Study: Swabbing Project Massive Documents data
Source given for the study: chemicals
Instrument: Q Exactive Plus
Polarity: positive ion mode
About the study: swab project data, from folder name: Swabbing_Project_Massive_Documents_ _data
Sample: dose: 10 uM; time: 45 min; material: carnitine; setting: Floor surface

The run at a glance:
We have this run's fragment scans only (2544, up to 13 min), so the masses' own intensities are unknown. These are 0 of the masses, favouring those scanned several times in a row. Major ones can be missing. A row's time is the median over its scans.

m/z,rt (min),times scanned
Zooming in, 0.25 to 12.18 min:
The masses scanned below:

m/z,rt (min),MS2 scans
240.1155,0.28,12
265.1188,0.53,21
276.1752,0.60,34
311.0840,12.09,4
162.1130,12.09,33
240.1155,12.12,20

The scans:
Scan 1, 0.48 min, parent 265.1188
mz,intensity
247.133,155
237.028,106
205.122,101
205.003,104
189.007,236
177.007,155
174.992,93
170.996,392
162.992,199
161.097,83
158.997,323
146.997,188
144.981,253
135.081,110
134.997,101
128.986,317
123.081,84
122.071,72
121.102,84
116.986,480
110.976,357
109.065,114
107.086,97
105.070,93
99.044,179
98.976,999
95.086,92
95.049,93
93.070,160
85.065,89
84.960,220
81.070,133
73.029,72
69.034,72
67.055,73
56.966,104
The ion is C13H17N2O4+. A better scan would help confirm this. Some main peaks are unassigned, so the spectrum may be mixed.

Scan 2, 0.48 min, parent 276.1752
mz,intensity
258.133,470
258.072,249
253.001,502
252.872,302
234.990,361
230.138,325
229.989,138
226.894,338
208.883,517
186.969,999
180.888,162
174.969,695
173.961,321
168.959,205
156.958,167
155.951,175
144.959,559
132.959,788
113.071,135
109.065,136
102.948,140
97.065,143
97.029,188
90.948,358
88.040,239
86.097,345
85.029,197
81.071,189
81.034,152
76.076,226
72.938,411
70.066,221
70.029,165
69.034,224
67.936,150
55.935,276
Reads as inorganic or metal-containing ion. A better scan would help confirm this. Confidence 0.78.

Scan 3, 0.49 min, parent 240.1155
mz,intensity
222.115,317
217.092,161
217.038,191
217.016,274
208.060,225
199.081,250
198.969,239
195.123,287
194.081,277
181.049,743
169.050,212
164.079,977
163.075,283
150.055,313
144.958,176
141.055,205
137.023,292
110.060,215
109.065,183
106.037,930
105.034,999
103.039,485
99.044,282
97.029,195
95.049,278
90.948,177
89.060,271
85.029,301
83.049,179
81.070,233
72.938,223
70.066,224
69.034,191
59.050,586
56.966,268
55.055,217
Reads as metal adduct ion. A better scan would help confirm this. Confidence 0.69.

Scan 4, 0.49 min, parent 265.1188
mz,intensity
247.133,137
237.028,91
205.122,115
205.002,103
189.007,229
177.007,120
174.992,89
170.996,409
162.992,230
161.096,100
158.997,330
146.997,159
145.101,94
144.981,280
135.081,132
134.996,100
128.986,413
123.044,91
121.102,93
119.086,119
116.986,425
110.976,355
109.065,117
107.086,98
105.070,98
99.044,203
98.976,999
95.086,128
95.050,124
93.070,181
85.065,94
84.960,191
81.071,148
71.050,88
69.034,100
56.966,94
The ion is C13H17N2O4+. A better scan would help confirm this. Some main peaks are unassigned, so the spectrum may be mixed.

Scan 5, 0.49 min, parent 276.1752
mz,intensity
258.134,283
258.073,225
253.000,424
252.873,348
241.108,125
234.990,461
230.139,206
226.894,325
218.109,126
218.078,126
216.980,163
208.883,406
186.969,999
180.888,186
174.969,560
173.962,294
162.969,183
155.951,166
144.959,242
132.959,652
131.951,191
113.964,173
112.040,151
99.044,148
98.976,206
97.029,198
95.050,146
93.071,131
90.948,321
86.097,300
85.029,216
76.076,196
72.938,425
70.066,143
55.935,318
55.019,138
Reads as inorganic or metal-containing ion. A better scan would help confirm this. Confidence 0.78.

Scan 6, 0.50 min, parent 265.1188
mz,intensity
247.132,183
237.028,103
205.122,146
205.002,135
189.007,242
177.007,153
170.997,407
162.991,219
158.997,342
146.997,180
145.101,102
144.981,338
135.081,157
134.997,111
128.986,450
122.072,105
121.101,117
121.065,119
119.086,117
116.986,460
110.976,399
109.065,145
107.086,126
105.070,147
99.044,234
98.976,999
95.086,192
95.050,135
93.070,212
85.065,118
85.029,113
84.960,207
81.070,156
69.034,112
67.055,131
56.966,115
The ion is C13H17N2O4+. A better scan would help confirm this. Some main peaks are unassigned, so the spectrum may be mixed.

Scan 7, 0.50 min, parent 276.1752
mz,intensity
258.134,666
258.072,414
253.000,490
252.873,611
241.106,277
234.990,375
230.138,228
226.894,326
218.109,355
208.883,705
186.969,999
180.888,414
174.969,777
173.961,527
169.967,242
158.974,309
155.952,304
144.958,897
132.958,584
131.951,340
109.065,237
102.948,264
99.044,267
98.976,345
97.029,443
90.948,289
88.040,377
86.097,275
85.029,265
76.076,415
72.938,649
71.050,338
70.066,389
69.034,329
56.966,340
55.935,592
Reads as inorganic or metal-containing ion. A better scan would help confirm this. Confidence 0.78.

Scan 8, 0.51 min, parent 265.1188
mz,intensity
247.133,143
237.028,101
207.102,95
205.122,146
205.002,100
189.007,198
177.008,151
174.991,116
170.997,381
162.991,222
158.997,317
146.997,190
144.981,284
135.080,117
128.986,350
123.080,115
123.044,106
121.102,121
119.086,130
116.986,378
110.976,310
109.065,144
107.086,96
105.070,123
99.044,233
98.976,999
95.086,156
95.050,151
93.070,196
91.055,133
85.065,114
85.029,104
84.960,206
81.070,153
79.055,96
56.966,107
The ion is C13H17N2O4+. A better scan would help confirm this. Some main peaks are unassigned, so the spectrum may be mixed.

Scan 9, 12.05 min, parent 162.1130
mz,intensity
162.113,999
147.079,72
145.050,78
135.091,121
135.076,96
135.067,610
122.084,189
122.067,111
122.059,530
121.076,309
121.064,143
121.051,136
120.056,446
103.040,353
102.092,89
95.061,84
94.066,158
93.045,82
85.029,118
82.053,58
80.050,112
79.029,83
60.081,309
The ion is C7H16NO3+.

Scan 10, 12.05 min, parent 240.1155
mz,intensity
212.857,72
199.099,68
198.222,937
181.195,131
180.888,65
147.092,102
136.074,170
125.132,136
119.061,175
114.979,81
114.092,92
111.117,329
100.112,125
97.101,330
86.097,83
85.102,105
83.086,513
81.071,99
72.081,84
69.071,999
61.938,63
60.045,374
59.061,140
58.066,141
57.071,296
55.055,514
C13H19ClNO+; most likely C13H18ClNO as [M+H]+. No structure assigned. A better scan would help confirm this. Confidence 0.73.
Assigned peaks:
- 125.132 C9H17+
- 114.092 C6H12NO+
- 111.117 C8H15+
- 100.112 C6H14N+
- 97.101 C7H13+
- 86.097 C5H12N+
- 85.102 C6H13+
- 83.086 C6H11+
- 81.071 C6H9+
- 72.081 C4H10N+
- 69.071 C5H9+
- 60.045 C2H6NO+
- 58.066 C3H8N+
- 57.071 C4H9+
- 55.055 C4H7+

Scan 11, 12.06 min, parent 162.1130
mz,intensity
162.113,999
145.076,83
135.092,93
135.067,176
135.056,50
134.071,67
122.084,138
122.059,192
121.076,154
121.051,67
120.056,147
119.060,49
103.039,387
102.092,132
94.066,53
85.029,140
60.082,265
The ion is C7H16NO3+.

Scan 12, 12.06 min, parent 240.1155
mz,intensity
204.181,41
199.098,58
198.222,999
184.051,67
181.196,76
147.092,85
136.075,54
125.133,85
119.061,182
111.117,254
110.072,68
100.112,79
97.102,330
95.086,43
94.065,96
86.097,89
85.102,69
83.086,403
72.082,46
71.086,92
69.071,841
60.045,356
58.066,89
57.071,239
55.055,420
C13H19ClNO+; most likely C13H18ClNO as [M+H]+. No structure assigned. A better scan would help confirm this. Confidence 0.73.
Assigned peaks:
- 184.051 C9H11ClNO+
- 136.075 C8H10NO+
- 125.133 C9H17+
- 111.117 C8H15+
- 100.112 C6H14N+
- 97.102 C7H13+
- 95.086 C7H11+
- 94.065 C6H8N+
- 86.097 C5H12N+
- 85.102 C6H13+
- 83.086 C6H11+
- 72.082 C4H10N+
- 71.086 C5H11+
- 69.071 C5H9+
- 60.045 C2H6NO+
- 58.066 C3H8N+
- 57.071 C4H9+
- 55.055 C4H7+

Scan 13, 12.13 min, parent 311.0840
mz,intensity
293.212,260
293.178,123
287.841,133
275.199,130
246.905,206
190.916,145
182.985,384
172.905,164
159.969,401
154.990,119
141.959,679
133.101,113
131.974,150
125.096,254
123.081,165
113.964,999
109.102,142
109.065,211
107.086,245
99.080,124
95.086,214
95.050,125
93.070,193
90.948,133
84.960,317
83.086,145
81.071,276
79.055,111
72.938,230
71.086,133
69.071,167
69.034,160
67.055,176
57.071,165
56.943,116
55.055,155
Small ions: 109.102 C8H13+, 107.086 C8H11+, 95.086 C7H11+, 95.050 C6H7O+, 93.070 C7H9+, 83.086 C6H11+, 81.071 C6H9+, 79.055 C6H7+, 71.086 C5H11+, 69.071 C5H9+, 69.034 C4H5O+, 67.055 C5H7+, 57.071 C4H9+, 55.055 C4H7+.

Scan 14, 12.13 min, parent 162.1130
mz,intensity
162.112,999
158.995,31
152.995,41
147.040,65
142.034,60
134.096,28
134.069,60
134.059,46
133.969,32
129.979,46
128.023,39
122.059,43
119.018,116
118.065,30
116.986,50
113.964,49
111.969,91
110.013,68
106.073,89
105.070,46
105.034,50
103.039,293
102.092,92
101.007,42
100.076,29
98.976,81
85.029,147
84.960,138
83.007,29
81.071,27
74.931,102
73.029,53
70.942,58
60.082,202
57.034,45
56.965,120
The ion is C7H16NO3+.

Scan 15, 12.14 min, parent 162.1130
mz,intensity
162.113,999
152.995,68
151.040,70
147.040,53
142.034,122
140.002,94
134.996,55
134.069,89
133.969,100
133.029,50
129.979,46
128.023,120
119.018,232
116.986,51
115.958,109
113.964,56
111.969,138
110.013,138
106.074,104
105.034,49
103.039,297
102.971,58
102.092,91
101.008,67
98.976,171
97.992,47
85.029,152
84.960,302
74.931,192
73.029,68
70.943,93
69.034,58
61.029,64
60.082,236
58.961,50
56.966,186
Tentative composition C7H16NO3+.

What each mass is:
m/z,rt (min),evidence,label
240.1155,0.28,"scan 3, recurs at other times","probably a metal adduct ion (perhaps background, or a peak's tail)"
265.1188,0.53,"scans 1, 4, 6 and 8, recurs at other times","probably C13H17N2O4+ (the spectrum may be mixed) (perhaps background, or a peak's tail)"
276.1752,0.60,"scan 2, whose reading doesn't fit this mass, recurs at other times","unknown (perhaps background, or a peak's tail)"
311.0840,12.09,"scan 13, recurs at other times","unknown (perhaps background, or a peak's tail)"
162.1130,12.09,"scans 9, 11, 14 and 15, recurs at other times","probably C7H16NO3+ (perhaps background, or a peak's tail)"
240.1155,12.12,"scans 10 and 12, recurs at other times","probably C13H18ClNO [M+H]+ (perhaps background, or a peak's tail)"